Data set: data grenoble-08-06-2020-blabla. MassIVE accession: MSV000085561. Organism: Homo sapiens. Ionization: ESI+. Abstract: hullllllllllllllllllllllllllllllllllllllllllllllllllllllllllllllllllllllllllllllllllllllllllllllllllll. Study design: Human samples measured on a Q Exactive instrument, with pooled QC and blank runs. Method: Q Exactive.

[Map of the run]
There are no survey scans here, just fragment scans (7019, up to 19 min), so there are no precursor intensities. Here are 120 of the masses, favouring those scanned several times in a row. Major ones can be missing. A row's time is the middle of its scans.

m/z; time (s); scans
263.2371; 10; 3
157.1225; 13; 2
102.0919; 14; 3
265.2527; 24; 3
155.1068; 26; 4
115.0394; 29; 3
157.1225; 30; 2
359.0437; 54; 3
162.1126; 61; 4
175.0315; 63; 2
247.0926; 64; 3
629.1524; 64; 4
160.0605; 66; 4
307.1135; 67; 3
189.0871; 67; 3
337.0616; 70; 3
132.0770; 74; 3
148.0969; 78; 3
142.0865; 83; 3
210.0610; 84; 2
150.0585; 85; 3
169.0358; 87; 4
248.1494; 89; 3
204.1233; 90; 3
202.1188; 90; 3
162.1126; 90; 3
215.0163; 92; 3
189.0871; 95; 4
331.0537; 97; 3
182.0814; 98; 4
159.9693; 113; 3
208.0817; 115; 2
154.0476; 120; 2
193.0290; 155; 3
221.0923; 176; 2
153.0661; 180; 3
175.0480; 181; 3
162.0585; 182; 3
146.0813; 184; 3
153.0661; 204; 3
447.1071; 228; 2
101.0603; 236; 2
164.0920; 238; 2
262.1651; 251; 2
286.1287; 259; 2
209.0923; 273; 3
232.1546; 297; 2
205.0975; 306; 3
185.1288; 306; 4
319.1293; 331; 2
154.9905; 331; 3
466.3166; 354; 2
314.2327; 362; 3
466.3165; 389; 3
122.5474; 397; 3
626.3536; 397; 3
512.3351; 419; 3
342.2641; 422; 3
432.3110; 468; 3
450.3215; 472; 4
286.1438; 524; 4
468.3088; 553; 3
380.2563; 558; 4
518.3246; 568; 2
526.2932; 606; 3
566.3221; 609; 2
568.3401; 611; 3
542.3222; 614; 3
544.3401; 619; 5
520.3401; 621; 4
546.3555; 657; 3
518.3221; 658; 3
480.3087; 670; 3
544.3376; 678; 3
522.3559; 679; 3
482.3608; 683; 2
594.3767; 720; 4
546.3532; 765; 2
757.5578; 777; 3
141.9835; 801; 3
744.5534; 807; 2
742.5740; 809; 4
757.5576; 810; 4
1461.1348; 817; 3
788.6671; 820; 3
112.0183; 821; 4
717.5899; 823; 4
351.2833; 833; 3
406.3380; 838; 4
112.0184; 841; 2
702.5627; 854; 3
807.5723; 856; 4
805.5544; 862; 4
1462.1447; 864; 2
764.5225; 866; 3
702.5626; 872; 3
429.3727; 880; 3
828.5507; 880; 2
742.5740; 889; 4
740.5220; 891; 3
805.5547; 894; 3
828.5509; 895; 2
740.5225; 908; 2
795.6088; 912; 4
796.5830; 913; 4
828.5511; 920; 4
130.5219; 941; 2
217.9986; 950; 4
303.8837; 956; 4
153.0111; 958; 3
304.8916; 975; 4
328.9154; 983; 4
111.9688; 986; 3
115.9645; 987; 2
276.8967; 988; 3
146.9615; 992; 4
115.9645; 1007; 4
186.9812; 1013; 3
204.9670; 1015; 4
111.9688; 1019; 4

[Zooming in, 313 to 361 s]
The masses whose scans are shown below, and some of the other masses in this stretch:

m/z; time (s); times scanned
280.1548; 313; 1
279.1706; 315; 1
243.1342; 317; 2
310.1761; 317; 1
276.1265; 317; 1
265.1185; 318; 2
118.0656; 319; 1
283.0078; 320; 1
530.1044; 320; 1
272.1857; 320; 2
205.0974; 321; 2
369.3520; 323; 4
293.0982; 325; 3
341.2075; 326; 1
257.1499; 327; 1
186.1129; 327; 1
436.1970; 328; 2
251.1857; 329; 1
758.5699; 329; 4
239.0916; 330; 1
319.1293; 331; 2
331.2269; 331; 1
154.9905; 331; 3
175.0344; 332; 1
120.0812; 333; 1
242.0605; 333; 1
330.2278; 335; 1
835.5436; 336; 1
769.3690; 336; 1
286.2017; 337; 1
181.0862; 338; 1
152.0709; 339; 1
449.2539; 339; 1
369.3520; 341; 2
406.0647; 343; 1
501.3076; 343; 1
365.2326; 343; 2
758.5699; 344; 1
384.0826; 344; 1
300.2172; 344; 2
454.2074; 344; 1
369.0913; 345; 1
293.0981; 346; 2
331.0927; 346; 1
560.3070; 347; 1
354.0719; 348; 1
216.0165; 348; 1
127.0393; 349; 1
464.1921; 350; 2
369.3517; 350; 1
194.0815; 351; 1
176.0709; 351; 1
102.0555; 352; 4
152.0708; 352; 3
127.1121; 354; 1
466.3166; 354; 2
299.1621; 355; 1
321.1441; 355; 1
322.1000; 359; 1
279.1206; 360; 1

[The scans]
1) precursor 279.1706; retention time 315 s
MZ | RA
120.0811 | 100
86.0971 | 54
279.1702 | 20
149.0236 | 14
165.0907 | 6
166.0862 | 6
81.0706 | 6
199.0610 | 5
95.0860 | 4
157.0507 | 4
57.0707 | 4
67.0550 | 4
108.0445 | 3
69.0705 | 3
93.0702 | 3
Assigned ions: 120.0811 C8H10N+, 86.0971 C5H12N+. Likely formula C15H22N2O3 ([M+H]+, ion C15H23N2O3+). Confidence 0.92.
Structure candidates for C15H22N2O3 [M+H]+, most likely first:
- 0.12 H-Leu-Phe-OH, CC(C)CC(N)C(=O)NC(Cc1ccccc1)C(=O)O
- 0.06 H-Phe-Leu-OH, CC(C)CC(NC(=O)C(N)Cc1ccccc1)C(=O)O
- 0.05 H-Ile-Phe, CCC(C)C(N)C(=O)NC(Cc1ccccc1)C(=O)O
- 0.03 Phenylalanylisoleucine, CCC(C)C(NC(=O)C(N)Cc1ccccc1)C(=O)O
- 0.74 not listed

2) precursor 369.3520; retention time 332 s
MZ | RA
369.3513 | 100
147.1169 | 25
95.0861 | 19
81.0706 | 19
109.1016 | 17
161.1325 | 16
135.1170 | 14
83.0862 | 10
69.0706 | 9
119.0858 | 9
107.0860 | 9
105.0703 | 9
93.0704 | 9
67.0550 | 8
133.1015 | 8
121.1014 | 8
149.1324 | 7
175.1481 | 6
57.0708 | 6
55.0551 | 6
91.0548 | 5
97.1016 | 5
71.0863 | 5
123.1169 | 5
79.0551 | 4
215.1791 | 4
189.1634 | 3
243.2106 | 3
The ion is C27H45+. Confidence 1.00. Likely class: Steroids and steroid derivatives.
Structure candidates, most likely first:
- 0.18 Cholestan-3-One, CC(C)CCCC(C)C1CCC2C3CCC4CC(=O)CCC4(C)C3CCC12C as [M+H-H2O]+
- 0.07 5-beta-cholestan-3-beta,6-beta-diol, CC(C)CCCC(C)C1CCC2C3CC(O)C4CC(O)CCC4(C)C3CCC12C as [M+H-2H2O]+
- 0.06 5beta-cholestane-3alpha,7alpha-diol, CC(C)CCCC(C)C1CCC2C3C(O)CC4CC(O)CCC4(C)C3CCC12C as [M+H-2H2O]+
- 0.06 5alpha-Hydroxycholesterol, CC(C)CCCC(C)C1CCC2C3CCC4(O)CC(O)CCC4(C)C3CCC12C as [M+H-2H2O]+
- 0.05 CC(C)CCCC(C)C1CCC2C3CCC4CC(O)CC(O)C4(C)C3CCC12C as [M+H-2H2O]+
- 0.58 not listed

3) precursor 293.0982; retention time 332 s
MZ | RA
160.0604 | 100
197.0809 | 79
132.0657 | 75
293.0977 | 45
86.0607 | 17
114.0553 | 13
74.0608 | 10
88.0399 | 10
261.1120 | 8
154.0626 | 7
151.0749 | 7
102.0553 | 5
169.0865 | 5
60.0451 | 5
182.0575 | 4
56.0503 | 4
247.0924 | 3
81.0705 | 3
Fragments: 160.0604 C6H10NO4+, 132.0657 C5H10NO3+. EDTA, O=C(O)CN(CCN(CC(=O)O)CC(=O)O)CC(=O)O; C10H16N2O8, [M+H]+. No standard was run. Confidence 0.90.
Structure candidates for C10H16N2O8 [M+H]+, most likely first:
- 0.90 EDTA, O=C(O)CN(CCN(CC(=O)O)CC(=O)O)CC(=O)O
- 0.10 not listed

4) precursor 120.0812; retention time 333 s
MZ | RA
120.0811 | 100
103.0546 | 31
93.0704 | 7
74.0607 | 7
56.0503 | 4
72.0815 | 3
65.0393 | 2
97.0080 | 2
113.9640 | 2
Fragments: 103.0546 C8H7+, 93.0704 C7H9+, 65.0393 C5H5+, 56.0503 C3H6N+. The ion is C8H10N+. Confidence 1.00.

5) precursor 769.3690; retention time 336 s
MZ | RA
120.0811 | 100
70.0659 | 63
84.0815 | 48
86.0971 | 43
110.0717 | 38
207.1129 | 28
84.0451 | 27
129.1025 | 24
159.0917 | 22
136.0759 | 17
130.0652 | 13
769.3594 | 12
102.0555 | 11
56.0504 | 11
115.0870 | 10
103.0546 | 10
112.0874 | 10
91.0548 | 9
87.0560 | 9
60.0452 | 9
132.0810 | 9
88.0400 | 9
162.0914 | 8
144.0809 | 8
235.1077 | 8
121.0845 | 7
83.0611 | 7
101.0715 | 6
Small ions: 120.0811 C8H10N+, 110.0717 C5H8N3+, 86.0971 C5H12N+, 84.0815 C5H10N+, 70.0659 C4H8N+. Commonly read as 120.0811 (phenylalanine immonium), 110.0717 (histidine immonium), 84.0815 (lysine or pipecolate immonium), though other structures fit.

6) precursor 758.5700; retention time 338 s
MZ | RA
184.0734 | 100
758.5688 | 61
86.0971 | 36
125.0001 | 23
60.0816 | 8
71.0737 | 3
Peaks explained: 184.0734 C5H15NO4P+, 125.0001 C2H6O4P+, 86.0971 C5H12N+, 60.0816 C3H10N+. PC 34:2, C42H80NO8P, [M+H]+; phosphatidylcholine by its class-specific fragments.

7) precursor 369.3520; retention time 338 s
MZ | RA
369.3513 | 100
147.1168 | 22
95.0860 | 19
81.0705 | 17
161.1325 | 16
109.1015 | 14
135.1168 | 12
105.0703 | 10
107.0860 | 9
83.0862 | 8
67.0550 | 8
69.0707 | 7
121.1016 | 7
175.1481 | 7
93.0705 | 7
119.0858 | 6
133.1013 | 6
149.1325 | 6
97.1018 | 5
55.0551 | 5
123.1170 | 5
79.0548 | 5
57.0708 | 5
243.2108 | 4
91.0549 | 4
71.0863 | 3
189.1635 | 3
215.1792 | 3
Assigned ions: 147.1168 C11H15+, 95.0860 C7H11+, 81.0705 C6H9+. The ion is C27H45+. Confidence 1.00.
Structure candidates, most likely first:
- 0.18 Cholestan-3-One, CC(C)CCCC(C)C1CCC2C3CCC4CC(=O)CCC4(C)C3CCC12C as [M+H-H2O]+
- 0.07 5-beta-cholestan-3-beta,6-beta-diol, CC(C)CCCC(C)C1CCC2C3CC(O)C4CC(O)CCC4(C)C3CCC12C as [M+H-2H2O]+
- 0.06 5beta-cholestane-3alpha,7alpha-diol, CC(C)CCCC(C)C1CCC2C3C(O)CC4CC(O)CCC4(C)C3CCC12C as [M+H-2H2O]+
- 0.06 5alpha-Hydroxycholesterol, CC(C)CCCC(C)C1CCC2C3CCC4(O)CC(O)CCC4(C)C3CCC12C as [M+H-2H2O]+
- 0.05 CC(C)CCCC(C)C1CCC2C3CCC4CC(O)CC(O)C4(C)C3CCC12C as [M+H-2H2O]+
- 0.58 not listed

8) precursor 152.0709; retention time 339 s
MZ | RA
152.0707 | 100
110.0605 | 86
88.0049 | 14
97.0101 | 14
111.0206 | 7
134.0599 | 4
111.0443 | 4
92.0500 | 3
Peaks explained: 134.0599 C8H8NO+, 111.0443 C6H7O2+, 110.0605 C6H8NO+. Acetaminophen, CC(=O)Nc1ccc(O)cc1; C8H9NO2, [M+H]+. No standard was run. Confidence 0.95.
Structure candidates for C8H9NO2 [M+H]+, most likely first:
- 0.95 Acetaminophen, CC(=O)Nc1ccc(O)cc1
- 0.05 not listed

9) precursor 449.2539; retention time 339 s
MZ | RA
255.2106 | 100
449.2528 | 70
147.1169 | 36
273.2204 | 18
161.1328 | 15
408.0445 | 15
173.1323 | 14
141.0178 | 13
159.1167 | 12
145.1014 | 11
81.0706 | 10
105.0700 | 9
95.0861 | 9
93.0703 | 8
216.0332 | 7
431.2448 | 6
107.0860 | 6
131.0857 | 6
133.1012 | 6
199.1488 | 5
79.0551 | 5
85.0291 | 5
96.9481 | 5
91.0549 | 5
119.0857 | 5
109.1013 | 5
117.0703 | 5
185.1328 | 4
Peaks explained: 173.1323 C13H17+, 161.1328 C12H17+, 159.1167 C12H15+, 147.1169 C11H15+. The ion is C25H37O7+.

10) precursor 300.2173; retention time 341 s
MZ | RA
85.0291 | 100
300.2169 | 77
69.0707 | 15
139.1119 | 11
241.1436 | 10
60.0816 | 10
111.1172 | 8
Assigned product ions: 241.1436 C13H21O4+, 139.1119 C9H15O+, 85.0291 C4H5O2+, 69.0707 C5H9+. CAR 9:1, C16H29NO4, [M+H]+; acylcarnitine by its class-specific fragments.

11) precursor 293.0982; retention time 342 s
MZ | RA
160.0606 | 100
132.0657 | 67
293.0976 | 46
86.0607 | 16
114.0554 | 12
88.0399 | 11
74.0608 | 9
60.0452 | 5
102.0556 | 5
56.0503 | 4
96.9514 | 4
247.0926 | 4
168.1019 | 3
Peaks explained: 160.0606 C6H10NO4+, 132.0657 C5H10NO3+. Putatively EDTA (C10H16N2O8, [M+H]+): O=C(O)CN(CCN(CC(=O)O)CC(=O)O)CC(=O)O. Compound class: Organic acids and derivatives / Carboxylic acids and derivatives.

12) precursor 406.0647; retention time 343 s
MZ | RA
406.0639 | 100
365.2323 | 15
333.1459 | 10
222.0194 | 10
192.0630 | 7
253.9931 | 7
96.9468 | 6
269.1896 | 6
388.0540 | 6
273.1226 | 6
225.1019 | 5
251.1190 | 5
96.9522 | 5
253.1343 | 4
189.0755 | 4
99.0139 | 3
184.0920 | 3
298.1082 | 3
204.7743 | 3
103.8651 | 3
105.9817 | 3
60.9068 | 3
Assigned product ions: 388.0540 C16H13F2N3NaO3S+, 253.9931 C10H5FNO4S+. Tentative composition C16H15F2N3NaO4S+.

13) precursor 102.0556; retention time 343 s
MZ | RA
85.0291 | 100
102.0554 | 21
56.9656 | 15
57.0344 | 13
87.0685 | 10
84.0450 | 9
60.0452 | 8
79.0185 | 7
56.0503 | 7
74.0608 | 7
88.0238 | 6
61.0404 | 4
Assigned product ions: 85.0291 C4H5O2+, 84.0450 C4H6NO+, 74.0608 C3H8NO+, 60.0452 C2H6NO+, 57.0344 C3H5O+, 56.0503 C3H6N+. The ion is C4H8NO2+. Confidence 0.92.

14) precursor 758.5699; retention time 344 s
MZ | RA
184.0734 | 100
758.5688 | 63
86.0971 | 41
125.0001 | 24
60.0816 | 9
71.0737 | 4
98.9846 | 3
Assigned ions: 184.0734 C5H15NO4P+, 125.0001 C2H6O4P+, 86.0971 C5H12N+, 60.0816 C3H10N+. [M+H]+ of PC 34:2, C42H80NO8P (rule-based lipid annotation).

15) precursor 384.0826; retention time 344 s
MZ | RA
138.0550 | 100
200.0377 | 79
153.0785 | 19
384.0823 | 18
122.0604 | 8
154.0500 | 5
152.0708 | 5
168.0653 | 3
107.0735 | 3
Peaks explained: 152.0708 C8H10NO2+, 138.0550 C7H8NO2+, 122.0604 C7H8NO+. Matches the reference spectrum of Pantoprazole. Formula C16H15F2N3O4S, ion [M+H]+, structure COc1ccnc(C[S+]([O-])c2nc3cc(OC(F)F)ccc3[nH]2)c1OC. Belongs to Organoheterocyclic compounds / Benzimidazoles.

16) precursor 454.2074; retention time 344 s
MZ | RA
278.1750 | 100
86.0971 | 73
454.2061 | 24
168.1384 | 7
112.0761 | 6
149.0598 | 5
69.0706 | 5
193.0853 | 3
Fragments: 168.1384 C10H18NO+, 86.0971 C5H12N+. Likely formula C22H31NO9 ([M+H]+, ion C22H32NO9+).

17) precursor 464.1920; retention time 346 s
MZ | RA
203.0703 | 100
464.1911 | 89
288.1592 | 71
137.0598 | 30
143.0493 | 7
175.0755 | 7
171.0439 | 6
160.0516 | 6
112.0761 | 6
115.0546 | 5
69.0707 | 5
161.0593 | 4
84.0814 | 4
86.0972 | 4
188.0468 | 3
Peaks explained: 203.0703 C12H11O3+, 175.0755 C11H11O2+, 171.0439 C11H7O2+, 143.0493 C10H7O+, 137.0598 C8H9O2+, 112.0761 C6H10NO+. The ion is C23H30NO9+. Confidence 1.00.

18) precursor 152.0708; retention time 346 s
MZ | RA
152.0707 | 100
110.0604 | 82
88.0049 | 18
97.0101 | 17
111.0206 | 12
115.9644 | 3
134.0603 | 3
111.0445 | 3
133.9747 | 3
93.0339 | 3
Fragment formulas: 134.0603 C8H8NO+, 110.0604 C6H8NO+. Acetaminophen, CC(=O)Nc1ccc(O)cc1; C8H9NO2, [M+H]+. No standard was run. Confidence 0.96.
Structure candidates for C8H9NO2 [M+H]+, most likely first:
- 0.96 Acetaminophen, CC(=O)Nc1ccc(O)cc1
- 0.04 not listed

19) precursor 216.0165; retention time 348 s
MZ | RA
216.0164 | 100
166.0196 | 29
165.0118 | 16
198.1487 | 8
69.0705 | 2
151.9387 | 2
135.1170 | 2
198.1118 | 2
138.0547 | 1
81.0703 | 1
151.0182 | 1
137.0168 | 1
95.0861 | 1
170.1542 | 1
Unknown.

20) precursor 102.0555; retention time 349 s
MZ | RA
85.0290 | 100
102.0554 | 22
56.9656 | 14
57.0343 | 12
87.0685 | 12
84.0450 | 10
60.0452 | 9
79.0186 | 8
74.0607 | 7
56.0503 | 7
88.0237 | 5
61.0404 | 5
Fragments: 85.0290 C4H5O2+, 84.0450 C4H6NO+, 57.0343 C3H5O+. The ion is C4H8NO2+. Confidence 0.92.

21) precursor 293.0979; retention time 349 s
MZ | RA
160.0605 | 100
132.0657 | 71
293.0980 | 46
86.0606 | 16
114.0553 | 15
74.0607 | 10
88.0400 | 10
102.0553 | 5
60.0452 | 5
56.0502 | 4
Assigned ions: 160.0605 C6H10NO4+, 132.0657 C5H10NO3+, 86.0606 C4H8NO+. [M+H]+, C10H16N2O8, O=C(O)CN(CCN(CC(=O)O)CC(=O)O)CC(=O)O, EDTA [level 2]. Class: Carboxylic acids and derivatives.

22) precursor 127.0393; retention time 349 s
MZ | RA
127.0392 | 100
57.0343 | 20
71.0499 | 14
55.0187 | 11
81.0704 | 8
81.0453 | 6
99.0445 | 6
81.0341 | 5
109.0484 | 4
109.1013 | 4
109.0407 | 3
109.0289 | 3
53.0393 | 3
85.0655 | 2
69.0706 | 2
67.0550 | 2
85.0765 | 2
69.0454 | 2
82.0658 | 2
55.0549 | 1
Assigned product ions: 71.0499 C4H7O+, 57.0343 C3H5O+. The ion is C6H7O3+. Confidence 1.00.

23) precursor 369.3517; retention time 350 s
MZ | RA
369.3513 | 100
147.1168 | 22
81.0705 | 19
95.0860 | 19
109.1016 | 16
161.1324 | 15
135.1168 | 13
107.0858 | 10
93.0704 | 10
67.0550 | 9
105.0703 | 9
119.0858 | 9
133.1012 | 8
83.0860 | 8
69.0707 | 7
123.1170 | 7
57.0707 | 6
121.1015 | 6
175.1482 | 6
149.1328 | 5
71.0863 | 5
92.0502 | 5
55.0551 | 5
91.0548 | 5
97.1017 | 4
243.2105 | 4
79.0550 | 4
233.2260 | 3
Peaks explained: 147.1168 C11H15+, 109.1016 C8H13+, 95.0860 C7H11+, 81.0705 C6H9+. The ion is C27H45+. Confidence 1.00. Likely class: Steroids and steroid derivatives.
Structure candidates, most likely first:
- 0.18 Cholestan-3-One, CC(C)CCCC(C)C1CCC2C3CCC4CC(=O)CCC4(C)C3CCC12C as [M+H-H2O]+
- 0.07 5-beta-cholestan-3-beta,6-beta-diol, CC(C)CCCC(C)C1CCC2C3CC(O)C4CC(O)CCC4(C)C3CCC12C as [M+H-2H2O]+
- 0.06 5beta-cholestane-3alpha,7alpha-diol, CC(C)CCCC(C)C1CCC2C3C(O)CC4CC(O)CCC4(C)C3CCC12C as [M+H-2H2O]+
- 0.06 5alpha-Hydroxycholesterol, CC(C)CCCC(C)C1CCC2C3CCC4(O)CC(O)CCC4(C)C3CCC12C as [M+H-2H2O]+
- 0.05 CC(C)CCCC(C)C1CCC2C3CCC4CC(O)CC(O)C4(C)C3CCC12C as [M+H-2H2O]+
- 0.58 not listed

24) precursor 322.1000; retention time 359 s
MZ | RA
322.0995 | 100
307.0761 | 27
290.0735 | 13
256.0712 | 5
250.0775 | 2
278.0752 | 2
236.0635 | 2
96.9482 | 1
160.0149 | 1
Assigned ions: 278.0752 C13H10F2N3O2+, 250.0775 C15H9FN3+. Likely formula C15H13F2N3O3 ([M+H]+, ion C15H14F2N3O3+).

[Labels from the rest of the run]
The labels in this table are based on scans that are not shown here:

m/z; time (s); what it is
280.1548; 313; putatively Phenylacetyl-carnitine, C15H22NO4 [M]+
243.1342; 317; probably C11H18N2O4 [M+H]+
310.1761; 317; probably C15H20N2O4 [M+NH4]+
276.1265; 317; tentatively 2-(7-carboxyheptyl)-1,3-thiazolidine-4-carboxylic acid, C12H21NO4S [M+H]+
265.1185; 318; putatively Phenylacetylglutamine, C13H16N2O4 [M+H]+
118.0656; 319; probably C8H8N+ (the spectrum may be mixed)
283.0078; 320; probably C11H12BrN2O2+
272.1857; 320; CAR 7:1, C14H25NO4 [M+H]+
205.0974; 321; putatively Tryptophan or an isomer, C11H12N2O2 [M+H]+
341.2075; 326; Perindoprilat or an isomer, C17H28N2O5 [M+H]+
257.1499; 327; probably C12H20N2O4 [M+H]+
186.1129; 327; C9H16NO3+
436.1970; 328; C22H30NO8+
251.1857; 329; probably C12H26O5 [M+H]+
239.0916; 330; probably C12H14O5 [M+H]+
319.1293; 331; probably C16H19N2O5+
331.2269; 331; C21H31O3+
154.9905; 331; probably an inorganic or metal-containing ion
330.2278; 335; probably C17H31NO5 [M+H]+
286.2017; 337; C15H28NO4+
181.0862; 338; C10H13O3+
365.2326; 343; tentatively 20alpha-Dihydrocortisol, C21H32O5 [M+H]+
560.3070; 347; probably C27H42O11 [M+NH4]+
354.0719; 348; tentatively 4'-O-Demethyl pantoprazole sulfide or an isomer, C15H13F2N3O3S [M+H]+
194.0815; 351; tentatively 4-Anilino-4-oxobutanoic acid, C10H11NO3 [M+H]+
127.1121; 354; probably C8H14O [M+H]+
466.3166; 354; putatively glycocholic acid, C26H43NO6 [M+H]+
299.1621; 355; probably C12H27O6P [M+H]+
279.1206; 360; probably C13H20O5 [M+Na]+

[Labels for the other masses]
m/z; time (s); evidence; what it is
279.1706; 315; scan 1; probably C15H22N2O3 [M+H]+
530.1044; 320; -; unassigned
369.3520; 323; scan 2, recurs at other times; C27H45+ (perhaps background, or a peak's tail)
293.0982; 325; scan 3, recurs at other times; EDTA, C10H16N2O8 [M+H]+, usually a lab contaminant (perhaps background, or a peak's tail)
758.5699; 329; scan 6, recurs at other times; PC 34:2, C42H80NO8P [M+H]+ (perhaps background, or a peak's tail)
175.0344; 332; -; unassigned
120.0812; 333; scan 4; C8H10N+
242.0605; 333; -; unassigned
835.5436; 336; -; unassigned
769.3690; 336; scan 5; unassigned
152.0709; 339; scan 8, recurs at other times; Acetaminophen, C8H9NO2 [M+H]+ (perhaps background, or a peak's tail)
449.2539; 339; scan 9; probably C25H37O7+
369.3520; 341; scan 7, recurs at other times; C27H45+ (perhaps background, or a peak's tail)
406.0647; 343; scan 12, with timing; probably [M+Na]+ of the molecule that gives 384.0826 (putatively Pantoprazole)
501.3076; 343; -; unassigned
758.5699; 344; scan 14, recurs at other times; PC 34:2, C42H80NO8P [M+H]+ (perhaps background, or a peak's tail)
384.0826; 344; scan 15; putatively Pantoprazole, C16H15F2N3O4S [M+H]+
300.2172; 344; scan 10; CAR 9:1, C16H29NO4 [M+H]+
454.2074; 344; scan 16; probably C22H31NO9 [M+H]+
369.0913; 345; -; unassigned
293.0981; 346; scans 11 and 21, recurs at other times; putatively EDTA, C10H16N2O8 [M+H]+, usually a lab contaminant (perhaps background, or a peak's tail)
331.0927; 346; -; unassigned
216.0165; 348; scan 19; unassigned
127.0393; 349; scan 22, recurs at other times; C6H7O3+ (perhaps background, or a peak's tail)
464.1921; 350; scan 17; C23H30NO9+
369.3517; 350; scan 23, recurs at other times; C27H45+ (perhaps background, or a peak's tail)
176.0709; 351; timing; probably [M+H-H2O]+ of the molecule that gives 194.0815 (tentatively 4-Anilino-4-oxobutanoic acid)
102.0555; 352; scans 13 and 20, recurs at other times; C4H8NO2+ (perhaps background, or a peak's tail)
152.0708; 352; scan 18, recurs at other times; Acetaminophen, C8H9NO2 [M+H]+ (perhaps background, or a peak's tail)
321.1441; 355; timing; probably [M+Na]+ of the molecule that gives 299.1621 (C12H27O6P)
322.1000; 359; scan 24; probably C15H13F2N3O3 [M+H]+

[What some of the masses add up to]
- At 344 s, 2 masses probably come from one molecule, putatively Pantoprazole (C16H15F2N3O4S): 384.0826 [M+H]+ and 406.0647 [M+Na]+.
- At 351 s, 2 masses probably come from one molecule, tentatively 4-Anilino-4-oxobutanoic acid (C10H11NO3): 194.0815 [M+H]+ and 176.0709 [M+H-H2O]+.
- At 355 s, 2 masses probably come from one molecule, C12H27O6P: 299.1621 [M+H]+ and 321.1441 [M+Na]+.